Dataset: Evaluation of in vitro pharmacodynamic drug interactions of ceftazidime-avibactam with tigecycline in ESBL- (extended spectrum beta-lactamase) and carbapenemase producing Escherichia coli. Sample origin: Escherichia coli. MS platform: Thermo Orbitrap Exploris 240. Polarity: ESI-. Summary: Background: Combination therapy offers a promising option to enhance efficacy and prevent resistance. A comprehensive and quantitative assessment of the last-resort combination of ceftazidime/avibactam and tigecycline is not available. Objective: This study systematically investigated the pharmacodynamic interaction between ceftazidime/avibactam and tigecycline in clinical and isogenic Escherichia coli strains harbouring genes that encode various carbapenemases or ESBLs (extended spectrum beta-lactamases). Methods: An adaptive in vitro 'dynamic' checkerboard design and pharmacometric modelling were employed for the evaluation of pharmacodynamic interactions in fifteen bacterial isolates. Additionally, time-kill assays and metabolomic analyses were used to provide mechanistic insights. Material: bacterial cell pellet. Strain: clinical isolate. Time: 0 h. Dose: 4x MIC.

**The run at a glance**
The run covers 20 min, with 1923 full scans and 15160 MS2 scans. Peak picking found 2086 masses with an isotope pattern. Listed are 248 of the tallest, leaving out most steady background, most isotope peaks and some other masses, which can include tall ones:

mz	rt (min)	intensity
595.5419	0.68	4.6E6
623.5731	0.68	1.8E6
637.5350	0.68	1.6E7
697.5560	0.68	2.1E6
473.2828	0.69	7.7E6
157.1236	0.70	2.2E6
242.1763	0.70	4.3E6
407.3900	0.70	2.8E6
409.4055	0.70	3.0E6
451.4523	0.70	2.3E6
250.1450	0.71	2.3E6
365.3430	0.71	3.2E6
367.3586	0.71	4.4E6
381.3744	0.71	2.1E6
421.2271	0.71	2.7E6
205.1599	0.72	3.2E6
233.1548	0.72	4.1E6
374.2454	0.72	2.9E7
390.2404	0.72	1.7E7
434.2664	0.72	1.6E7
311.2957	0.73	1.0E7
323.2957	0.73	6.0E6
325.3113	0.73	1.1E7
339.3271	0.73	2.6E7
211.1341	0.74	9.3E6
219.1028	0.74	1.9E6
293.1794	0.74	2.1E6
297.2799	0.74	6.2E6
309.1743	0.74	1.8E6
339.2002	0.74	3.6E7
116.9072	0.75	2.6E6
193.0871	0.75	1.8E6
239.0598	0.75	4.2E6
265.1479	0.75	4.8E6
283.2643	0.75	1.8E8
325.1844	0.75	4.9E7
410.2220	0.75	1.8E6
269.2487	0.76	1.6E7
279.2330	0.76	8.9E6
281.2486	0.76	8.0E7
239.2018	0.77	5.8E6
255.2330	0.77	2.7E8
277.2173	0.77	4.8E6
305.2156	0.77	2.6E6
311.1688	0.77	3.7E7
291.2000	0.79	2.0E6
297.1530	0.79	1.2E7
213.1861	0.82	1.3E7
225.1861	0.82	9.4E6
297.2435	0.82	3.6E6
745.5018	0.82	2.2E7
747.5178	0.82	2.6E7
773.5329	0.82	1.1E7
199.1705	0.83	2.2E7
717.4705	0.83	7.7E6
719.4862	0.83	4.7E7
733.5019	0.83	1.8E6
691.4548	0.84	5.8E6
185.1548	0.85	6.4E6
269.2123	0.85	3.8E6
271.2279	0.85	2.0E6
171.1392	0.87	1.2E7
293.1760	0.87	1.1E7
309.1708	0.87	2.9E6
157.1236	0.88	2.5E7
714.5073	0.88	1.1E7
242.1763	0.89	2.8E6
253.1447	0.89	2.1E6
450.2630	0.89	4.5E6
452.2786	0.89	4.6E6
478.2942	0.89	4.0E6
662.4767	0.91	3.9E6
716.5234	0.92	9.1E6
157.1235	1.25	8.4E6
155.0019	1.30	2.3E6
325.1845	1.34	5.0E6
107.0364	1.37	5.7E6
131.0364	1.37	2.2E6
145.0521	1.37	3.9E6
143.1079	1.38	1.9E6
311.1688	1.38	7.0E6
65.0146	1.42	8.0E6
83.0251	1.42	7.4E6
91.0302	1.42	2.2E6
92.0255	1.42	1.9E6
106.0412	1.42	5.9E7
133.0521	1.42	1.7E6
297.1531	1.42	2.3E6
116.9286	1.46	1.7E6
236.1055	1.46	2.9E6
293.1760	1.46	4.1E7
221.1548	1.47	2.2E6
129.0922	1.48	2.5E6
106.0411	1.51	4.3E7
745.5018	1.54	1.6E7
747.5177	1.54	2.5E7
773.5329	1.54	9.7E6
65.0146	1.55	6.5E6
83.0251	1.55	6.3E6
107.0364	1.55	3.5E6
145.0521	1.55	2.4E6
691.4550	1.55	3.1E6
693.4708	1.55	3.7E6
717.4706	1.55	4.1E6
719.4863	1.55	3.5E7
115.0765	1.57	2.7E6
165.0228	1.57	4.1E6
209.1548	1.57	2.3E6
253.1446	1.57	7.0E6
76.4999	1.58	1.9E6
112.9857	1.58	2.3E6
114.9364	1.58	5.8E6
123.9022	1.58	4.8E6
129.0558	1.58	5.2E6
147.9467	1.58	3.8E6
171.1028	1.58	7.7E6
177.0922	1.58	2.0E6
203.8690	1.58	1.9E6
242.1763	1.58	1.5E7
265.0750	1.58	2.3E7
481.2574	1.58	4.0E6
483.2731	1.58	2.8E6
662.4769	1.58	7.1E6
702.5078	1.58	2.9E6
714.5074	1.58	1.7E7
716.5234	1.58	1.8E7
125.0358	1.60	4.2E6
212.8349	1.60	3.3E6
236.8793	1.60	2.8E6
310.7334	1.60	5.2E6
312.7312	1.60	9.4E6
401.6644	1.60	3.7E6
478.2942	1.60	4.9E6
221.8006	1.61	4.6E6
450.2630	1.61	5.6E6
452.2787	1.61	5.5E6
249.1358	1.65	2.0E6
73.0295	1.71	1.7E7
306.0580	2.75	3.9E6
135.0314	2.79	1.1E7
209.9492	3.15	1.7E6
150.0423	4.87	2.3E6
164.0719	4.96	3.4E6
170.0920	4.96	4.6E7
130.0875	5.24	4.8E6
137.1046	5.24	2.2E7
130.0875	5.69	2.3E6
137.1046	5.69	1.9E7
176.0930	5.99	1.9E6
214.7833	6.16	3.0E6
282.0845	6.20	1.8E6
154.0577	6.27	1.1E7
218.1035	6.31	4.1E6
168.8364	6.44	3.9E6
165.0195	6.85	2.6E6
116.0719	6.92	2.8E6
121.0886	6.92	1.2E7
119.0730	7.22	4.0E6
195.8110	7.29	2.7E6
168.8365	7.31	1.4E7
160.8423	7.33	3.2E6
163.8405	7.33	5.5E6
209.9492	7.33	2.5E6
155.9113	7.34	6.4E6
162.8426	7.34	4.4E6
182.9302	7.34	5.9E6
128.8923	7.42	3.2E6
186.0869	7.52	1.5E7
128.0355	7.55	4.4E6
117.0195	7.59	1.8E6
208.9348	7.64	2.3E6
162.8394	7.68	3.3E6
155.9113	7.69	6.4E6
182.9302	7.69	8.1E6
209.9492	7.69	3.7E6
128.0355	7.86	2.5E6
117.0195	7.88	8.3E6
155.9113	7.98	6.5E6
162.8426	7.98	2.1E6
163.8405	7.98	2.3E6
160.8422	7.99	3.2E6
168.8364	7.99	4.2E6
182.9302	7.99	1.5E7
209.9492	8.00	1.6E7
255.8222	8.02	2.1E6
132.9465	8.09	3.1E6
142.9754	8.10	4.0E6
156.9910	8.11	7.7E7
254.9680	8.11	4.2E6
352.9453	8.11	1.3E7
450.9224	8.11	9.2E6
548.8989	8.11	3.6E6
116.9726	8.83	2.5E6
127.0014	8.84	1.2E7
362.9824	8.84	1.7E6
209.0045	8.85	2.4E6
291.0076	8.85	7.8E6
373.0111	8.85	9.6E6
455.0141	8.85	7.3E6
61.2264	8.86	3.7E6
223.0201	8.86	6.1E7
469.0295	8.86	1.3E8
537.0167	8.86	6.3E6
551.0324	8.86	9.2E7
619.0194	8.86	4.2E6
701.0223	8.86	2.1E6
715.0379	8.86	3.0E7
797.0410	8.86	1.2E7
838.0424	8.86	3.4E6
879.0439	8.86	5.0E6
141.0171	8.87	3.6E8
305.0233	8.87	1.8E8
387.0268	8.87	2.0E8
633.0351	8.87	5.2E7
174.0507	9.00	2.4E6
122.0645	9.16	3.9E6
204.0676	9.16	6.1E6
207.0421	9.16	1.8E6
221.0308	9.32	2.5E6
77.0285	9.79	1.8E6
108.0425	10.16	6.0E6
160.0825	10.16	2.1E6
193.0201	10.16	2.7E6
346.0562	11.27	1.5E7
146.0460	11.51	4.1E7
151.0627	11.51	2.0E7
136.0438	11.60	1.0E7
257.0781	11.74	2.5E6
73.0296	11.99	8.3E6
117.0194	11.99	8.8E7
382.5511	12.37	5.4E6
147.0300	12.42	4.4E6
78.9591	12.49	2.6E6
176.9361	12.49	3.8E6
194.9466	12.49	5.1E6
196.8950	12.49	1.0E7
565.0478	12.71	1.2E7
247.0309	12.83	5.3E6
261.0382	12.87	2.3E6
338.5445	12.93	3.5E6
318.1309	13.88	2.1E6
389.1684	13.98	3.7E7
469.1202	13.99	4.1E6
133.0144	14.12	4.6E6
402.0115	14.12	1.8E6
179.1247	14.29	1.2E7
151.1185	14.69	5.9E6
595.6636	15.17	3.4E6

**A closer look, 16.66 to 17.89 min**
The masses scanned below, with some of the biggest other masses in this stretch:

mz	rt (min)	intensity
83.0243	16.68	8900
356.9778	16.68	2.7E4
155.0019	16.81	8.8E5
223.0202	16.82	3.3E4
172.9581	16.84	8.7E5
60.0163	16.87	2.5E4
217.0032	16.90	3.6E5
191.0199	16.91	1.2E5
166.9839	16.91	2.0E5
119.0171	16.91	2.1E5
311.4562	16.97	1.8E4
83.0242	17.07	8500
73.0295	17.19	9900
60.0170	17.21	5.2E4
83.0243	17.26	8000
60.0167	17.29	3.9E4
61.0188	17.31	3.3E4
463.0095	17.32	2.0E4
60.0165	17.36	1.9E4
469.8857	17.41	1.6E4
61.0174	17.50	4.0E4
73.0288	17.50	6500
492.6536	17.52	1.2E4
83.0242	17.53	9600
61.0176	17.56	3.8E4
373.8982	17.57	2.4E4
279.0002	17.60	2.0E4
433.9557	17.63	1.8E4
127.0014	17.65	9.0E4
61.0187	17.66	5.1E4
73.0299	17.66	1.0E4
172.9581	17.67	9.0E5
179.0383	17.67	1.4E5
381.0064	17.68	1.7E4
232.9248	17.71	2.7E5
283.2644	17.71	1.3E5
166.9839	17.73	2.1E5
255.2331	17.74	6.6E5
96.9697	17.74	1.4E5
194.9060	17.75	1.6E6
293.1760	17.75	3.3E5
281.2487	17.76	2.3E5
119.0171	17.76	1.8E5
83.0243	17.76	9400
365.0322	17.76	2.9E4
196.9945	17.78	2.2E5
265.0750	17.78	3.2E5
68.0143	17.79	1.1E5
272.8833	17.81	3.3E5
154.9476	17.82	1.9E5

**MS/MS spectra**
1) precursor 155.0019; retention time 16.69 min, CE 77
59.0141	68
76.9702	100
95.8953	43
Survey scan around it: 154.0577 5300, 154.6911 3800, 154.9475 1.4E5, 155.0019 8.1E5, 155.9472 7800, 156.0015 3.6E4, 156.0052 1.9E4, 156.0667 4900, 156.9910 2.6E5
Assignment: Tentative composition C3H7O5S-. A better scan would help confirm this. Confidence 0.89.
Possible structures for C3H8O5S [M-H]- (probability): 2-hydroxypropan-2-yl hydrogen sulfate, CC(C)(O)OS(=O)(=O)O: 0.08 | methyl 2,2-dihydroxyethanesulfonate, COS(=O)(=O)CC(O)O: 0.04 | LLQ, O=S(=O)(O)CC(O)CO: 0.03 | other: 0.85
Assigned peaks: m/z 59.0141 C2H3O2- | m/z 76.9702 CHO2S-

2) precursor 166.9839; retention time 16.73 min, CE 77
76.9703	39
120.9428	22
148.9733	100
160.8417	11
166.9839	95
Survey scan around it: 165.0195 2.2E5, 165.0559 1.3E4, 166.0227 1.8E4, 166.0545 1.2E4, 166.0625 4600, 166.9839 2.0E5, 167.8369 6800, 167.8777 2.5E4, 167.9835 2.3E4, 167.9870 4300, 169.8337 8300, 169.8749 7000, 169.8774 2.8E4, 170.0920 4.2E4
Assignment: Likely inorganic or metal-containing ion. Confidence 0.80.

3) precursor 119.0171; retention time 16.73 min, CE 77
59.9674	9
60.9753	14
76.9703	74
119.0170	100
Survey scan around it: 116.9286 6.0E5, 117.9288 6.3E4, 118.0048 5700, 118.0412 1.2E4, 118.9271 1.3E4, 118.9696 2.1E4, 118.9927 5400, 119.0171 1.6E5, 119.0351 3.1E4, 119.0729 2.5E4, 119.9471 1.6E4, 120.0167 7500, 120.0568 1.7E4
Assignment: Tentative composition C4H7O2S-. Confidence 0.51. Likely class: Sulfonyls.
Assigned peaks: m/z 60.9753 CHOS- | m/z 76.9703 CHO2S- | m/z 119.0170 C4H7O2S- precursor

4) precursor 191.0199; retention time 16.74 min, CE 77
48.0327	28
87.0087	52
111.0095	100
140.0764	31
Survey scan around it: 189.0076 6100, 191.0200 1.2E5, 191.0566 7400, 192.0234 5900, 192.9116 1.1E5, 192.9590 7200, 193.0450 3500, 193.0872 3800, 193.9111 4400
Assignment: [M-H]- of C6H8O7; probably Citric acid, O=C(O)CC(O)(CC(=O)O)C(=O)O or a near isomer. Confidence 0.80.
Possible structures for C6H8O7 [M-H]- (probability): Citric acid, O=C(O)CC(O)(CC(=O)O)C(=O)O: 0.48 | 2-(dioxiran-3-ylmethyl)-2-hydroxybutanedioic acid, O=C(O)CC(O)(CC1OO1)C(=O)O: 0.13 | 4,5-dehydro-glucuronic acid, O=C(O)C1=C(O)C(O)C(O)C(O)O1: 0.04 | other: 0.35
Assigned peaks: m/z 87.0087 C3H3O3- | m/z 111.0095 C5H3O3-

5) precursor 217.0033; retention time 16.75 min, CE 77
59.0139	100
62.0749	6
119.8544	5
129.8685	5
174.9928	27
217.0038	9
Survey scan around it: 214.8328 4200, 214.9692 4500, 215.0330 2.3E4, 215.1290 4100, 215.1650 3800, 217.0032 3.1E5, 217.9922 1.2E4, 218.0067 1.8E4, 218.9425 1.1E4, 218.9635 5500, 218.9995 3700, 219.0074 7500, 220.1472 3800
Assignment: Formula candidates: C4H11O6P2- 0.18; C5H5N4O4S- 0.13. Precursor loses C2H2O to 174.9928.

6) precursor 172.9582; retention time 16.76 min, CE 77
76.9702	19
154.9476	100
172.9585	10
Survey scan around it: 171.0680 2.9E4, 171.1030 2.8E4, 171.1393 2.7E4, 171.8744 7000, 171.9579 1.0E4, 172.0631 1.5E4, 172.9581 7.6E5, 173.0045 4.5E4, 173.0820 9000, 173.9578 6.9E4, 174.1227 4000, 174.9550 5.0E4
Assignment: Likely inorganic or metal-containing ion. Confidence 0.65.

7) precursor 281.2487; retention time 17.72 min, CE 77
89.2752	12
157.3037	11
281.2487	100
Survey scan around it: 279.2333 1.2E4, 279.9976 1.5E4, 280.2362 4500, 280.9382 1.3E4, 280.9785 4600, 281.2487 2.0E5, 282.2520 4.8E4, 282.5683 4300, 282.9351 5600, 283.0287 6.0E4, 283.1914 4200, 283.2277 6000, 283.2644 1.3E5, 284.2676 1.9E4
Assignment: The ion is C18H33O2-. A better scan would help confirm this.

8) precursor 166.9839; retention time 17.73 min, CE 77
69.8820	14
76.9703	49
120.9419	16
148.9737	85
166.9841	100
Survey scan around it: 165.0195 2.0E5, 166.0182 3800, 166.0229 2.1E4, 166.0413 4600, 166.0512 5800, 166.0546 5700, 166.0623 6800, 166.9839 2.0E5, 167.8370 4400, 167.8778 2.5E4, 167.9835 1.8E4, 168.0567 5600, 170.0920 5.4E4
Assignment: Likely inorganic or metal-containing ion. Confidence 0.80.

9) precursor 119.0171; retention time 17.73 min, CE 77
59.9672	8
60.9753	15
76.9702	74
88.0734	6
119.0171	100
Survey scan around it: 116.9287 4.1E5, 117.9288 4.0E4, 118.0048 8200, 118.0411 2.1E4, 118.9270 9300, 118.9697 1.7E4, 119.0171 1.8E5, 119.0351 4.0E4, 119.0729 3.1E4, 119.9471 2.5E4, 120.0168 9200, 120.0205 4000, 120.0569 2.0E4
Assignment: Tentative composition C4H7O2S-. Confidence 0.51.
Assigned peaks: m/z 60.9753 CHOS- | m/z 76.9702 CHO2S- | m/z 119.0171 C4H7O2S- precursor

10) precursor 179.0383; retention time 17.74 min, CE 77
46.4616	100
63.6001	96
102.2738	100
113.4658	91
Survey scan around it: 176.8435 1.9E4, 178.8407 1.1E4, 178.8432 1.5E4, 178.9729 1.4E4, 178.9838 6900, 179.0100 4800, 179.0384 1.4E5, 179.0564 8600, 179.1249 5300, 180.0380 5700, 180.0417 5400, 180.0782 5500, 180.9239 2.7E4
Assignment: Tentative composition C6H11O4S-. A better scan would help confirm this. Much of the strong signal is not assigned to this ion.

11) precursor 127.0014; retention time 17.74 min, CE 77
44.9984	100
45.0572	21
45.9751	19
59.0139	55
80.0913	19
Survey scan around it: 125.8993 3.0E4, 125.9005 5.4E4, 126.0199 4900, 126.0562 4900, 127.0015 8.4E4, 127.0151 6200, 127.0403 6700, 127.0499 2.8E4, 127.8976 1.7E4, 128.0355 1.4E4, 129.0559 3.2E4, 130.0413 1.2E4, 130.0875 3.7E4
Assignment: Likely salt cluster ion: C3H4O4Na-. Confidence 0.96.

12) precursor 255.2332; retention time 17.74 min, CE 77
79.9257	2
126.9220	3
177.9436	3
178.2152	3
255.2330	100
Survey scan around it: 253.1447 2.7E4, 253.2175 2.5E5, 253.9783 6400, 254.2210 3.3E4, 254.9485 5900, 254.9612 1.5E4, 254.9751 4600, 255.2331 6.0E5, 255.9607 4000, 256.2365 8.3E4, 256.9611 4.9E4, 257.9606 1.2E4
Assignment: The ion is C16H31O2-.

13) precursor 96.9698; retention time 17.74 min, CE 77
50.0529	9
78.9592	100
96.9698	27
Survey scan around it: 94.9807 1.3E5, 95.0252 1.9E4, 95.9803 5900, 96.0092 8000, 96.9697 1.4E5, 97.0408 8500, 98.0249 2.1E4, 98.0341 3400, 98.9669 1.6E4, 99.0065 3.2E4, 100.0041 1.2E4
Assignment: Tentative composition CH2ClO3-. A better scan would help confirm this. Confidence 0.88.
Possible structures for CH3ClO3 [M-H]- (probability): chloromethanetriol, OC(O)(O)Cl: 0.30 | other: 0.70
Assigned peaks: m/z 78.9592 CClO2- | m/z 96.9698 CH2ClO3- precursor

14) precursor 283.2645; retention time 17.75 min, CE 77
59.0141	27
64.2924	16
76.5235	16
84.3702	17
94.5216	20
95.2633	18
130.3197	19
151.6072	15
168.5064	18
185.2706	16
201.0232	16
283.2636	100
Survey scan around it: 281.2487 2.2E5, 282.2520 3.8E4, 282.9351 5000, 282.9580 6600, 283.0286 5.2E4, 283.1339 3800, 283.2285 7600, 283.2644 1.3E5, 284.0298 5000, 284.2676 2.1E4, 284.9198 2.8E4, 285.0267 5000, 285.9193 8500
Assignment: Likely formula C18H36O2 ([M-H]-, ion C18H35O2-). Much of the strong signal is not assigned to this ion.

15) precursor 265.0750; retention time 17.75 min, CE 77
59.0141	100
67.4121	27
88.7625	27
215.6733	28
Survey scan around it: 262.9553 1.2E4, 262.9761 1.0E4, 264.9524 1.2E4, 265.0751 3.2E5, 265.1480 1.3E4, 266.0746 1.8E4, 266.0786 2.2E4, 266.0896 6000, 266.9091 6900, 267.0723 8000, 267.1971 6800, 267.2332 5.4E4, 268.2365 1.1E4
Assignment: The ion is C10H17O6S-. A better scan would help confirm this. Confidence 0.91.
Assigned peaks: m/z 59.0141 C2H3O2-

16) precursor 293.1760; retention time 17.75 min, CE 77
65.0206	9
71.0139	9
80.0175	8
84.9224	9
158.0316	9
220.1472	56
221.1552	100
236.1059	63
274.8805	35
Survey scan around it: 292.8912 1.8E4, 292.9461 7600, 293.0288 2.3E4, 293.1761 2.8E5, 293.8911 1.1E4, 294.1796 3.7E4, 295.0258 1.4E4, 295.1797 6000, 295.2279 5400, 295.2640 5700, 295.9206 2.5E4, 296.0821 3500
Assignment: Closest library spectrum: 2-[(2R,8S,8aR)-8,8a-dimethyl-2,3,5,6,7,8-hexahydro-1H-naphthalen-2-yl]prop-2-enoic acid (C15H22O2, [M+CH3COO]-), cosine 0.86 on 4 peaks; too weak to name it. Formula candidates: C17H25O4- 0.90. Under C17H25O4-: peaks explained: 221.1552 C14H21O2-, 71.0139 C3H3O2-.

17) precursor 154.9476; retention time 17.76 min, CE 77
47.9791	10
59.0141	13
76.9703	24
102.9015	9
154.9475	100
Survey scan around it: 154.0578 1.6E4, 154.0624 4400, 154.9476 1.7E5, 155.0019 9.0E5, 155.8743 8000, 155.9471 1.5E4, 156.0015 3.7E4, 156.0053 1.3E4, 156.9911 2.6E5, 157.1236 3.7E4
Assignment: Likely inorganic or metal-containing ion. Confidence 0.65. The spectrum may be mixed.

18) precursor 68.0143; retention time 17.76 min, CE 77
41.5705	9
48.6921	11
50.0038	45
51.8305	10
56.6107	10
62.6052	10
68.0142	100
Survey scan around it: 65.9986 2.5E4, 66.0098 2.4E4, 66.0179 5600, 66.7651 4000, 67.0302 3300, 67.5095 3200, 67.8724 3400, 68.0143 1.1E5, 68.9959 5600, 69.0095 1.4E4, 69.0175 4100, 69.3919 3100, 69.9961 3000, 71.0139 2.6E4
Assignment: The ion is C3H2NO-. A better scan would help confirm this.

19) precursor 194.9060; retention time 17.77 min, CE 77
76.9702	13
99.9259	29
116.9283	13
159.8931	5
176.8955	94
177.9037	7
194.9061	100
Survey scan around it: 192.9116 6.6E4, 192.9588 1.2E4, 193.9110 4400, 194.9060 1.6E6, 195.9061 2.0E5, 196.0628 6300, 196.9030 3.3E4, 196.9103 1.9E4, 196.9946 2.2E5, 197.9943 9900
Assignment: Likely inorganic or metal-containing ion. Confidence 0.80.

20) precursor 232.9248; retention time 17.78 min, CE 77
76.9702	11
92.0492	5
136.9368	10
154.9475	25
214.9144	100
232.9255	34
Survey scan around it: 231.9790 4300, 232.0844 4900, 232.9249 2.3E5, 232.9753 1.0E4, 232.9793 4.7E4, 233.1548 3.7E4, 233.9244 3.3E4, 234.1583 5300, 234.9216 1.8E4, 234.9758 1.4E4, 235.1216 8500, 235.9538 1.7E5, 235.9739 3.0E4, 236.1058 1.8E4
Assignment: Likely inorganic or metal-containing ion. Confidence 0.80.

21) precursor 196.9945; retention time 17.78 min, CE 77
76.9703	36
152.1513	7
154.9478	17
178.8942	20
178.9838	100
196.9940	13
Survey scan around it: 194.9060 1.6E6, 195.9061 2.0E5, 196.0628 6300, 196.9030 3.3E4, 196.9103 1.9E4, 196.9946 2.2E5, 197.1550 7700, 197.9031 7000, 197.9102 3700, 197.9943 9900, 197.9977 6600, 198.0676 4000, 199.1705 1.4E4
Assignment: Likely inorganic or metal-containing ion. Confidence 0.80.

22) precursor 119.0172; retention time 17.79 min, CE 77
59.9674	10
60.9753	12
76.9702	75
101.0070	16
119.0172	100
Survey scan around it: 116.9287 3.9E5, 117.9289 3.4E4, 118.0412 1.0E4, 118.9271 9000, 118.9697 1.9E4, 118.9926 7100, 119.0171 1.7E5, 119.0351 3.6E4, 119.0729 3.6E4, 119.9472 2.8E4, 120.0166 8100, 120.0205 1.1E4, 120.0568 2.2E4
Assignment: Tentative composition C4H7O2S-. Confidence 0.51.
Assigned peaks: m/z 60.9753 CHOS- | m/z 76.9702 CHO2S- | m/z 101.0070 C4H5OS- | m/z 119.0172 C4H7O2S- precursor

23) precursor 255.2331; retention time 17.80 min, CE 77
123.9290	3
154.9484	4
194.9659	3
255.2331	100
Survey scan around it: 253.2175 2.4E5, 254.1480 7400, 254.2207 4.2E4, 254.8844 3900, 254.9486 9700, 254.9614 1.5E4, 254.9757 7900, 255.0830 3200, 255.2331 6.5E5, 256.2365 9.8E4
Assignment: The ion is C16H31O2-.

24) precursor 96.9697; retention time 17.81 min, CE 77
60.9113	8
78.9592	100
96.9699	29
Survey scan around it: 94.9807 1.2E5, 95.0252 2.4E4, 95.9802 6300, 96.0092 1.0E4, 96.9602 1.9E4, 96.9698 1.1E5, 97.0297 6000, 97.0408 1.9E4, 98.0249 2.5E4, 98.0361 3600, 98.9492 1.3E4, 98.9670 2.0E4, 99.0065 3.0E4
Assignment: Tentative composition CH2ClO3-. A better scan would help confirm this. Confidence 0.87.
Possible structures for CH3ClO3 [M-H]- (probability): chloromethanetriol, OC(O)(O)Cl: 0.22 | other: 0.78
Assigned peaks: m/z 78.9592 CClO2- | m/z 96.9699 CH2ClO3- precursor

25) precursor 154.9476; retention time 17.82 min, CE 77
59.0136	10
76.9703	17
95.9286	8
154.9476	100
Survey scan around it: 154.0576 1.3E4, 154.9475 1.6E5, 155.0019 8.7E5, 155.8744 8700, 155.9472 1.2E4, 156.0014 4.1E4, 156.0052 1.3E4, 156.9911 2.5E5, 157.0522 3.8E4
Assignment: The ion is C2H3O4S2-. A better scan would help confirm this. Confidence 0.91. The spectrum may be mixed.
Assigned peaks: m/z 59.0136 C2H3O2- | m/z 76.9703 CHO2S- | m/z 154.9476 C2H3O4S2- precursor

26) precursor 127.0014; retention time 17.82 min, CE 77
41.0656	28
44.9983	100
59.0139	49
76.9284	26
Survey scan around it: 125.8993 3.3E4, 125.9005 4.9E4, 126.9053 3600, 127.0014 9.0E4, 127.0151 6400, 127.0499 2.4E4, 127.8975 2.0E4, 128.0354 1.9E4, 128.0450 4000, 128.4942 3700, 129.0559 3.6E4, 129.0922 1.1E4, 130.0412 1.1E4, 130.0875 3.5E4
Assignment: Likely salt cluster ion: C3H4O4Na-. A better scan would help confirm this. Confidence 0.95.

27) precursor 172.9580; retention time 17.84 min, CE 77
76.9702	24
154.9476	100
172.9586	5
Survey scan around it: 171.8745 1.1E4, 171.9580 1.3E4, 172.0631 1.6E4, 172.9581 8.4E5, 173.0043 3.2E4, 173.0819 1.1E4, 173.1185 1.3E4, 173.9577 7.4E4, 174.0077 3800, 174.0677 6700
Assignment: Tentative composition C2H5O5S2-. A better scan would help confirm this. Confidence 0.70.
Assigned peaks: m/z 76.9702 CHO2S- | m/z 154.9476 C2H3O4S2- | m/z 172.9586 C2H5O5S2- precursor

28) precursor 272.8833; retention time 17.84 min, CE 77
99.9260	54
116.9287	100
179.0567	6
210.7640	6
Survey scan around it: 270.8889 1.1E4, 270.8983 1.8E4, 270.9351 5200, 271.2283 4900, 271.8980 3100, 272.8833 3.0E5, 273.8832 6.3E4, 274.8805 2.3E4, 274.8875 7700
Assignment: Likely inorganic or metal-containing ion. Confidence 0.65.

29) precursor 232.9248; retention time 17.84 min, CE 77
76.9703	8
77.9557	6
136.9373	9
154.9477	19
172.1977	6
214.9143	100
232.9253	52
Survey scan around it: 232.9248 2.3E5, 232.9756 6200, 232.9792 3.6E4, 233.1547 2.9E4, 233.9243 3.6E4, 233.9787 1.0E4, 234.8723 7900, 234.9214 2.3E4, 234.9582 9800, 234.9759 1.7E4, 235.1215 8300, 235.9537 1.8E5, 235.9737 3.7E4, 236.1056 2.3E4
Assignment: Likely inorganic or metal-containing ion. Confidence 0.80.

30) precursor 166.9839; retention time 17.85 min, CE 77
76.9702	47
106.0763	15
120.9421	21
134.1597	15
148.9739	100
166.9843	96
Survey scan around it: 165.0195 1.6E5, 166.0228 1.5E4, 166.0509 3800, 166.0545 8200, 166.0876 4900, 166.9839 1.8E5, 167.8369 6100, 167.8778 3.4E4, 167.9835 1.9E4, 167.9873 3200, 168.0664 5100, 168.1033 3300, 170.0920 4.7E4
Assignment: Likely inorganic or metal-containing ion. Confidence 0.65.

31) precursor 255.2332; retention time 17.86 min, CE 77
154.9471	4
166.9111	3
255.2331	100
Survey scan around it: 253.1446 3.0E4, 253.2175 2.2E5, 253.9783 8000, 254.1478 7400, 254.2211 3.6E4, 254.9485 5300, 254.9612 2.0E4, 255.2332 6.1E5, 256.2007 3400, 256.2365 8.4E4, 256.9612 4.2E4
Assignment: The ion is C16H31O2-. A better scan would help confirm this.

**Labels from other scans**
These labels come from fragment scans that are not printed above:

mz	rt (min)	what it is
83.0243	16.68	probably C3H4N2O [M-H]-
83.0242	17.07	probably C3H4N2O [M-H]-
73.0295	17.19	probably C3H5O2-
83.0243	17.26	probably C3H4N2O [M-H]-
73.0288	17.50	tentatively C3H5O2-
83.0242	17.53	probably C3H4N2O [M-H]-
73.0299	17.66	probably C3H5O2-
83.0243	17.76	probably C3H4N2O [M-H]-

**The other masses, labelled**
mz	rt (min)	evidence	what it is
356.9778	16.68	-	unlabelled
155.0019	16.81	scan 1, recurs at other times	tentatively C3H7O5S- (perhaps background, or a peak's tail)
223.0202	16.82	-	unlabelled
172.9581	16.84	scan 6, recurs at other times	probably an inorganic or metal-containing ion (perhaps background, or a peak's tail)
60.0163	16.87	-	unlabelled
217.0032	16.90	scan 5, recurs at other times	unlabelled (perhaps background, or a peak's tail)
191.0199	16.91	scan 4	likely Citric acid or an isomer, C6H8O7 [M-H]-
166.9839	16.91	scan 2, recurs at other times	probably an inorganic or metal-containing ion (perhaps background, or a peak's tail)
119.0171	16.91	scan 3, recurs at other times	tentatively C4H7O2S- (perhaps background, or a peak's tail)
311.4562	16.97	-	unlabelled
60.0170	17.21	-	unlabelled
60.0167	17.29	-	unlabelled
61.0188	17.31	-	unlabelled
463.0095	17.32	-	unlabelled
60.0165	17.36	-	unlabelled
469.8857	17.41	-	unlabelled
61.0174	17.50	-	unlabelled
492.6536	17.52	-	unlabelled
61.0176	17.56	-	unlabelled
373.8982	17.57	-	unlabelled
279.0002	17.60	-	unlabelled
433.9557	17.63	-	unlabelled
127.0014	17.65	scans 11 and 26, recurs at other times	probably a salt cluster ion (perhaps background, or a peak's tail)
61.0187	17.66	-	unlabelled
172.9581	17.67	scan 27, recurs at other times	tentatively C2H5O5S2- (perhaps background, or a peak's tail)
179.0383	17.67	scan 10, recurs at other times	tentatively C6H11O4S- (the spectrum may be mixed) (perhaps background, or a peak's tail)
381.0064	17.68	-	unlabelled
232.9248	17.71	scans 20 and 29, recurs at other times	probably an inorganic or metal-containing ion (perhaps background, or a peak's tail)
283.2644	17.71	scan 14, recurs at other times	probably C18H36O2 [M-H]- (the spectrum may be mixed) (perhaps background, or a peak's tail)
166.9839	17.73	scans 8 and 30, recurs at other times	probably an inorganic or metal-containing ion (perhaps background, or a peak's tail)
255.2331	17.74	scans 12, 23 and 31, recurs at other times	probably C16H31O2- (perhaps background, or a peak's tail)
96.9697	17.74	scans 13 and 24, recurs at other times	tentatively CH2ClO3- (perhaps background, or a peak's tail)
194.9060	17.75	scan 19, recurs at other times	probably an inorganic or metal-containing ion (perhaps background, or a peak's tail)
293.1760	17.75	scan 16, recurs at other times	unlabelled (perhaps background, or a peak's tail)
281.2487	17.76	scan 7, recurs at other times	probably C18H33O2- (perhaps background, or a peak's tail)
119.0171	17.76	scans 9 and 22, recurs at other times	tentatively C4H7O2S- (perhaps background, or a peak's tail)
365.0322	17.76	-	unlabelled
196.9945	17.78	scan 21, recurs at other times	probably an inorganic or metal-containing ion (perhaps background, or a peak's tail)
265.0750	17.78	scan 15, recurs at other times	probably C10H17O6S- (perhaps background, or a peak's tail)
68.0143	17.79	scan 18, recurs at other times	probably C3H2NO- (perhaps background, or a peak's tail)
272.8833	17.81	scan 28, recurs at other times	probably an inorganic or metal-containing ion (perhaps background, or a peak's tail)
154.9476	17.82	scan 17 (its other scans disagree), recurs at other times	probably an inorganic or metal-containing ion (perhaps background, or a peak's tail)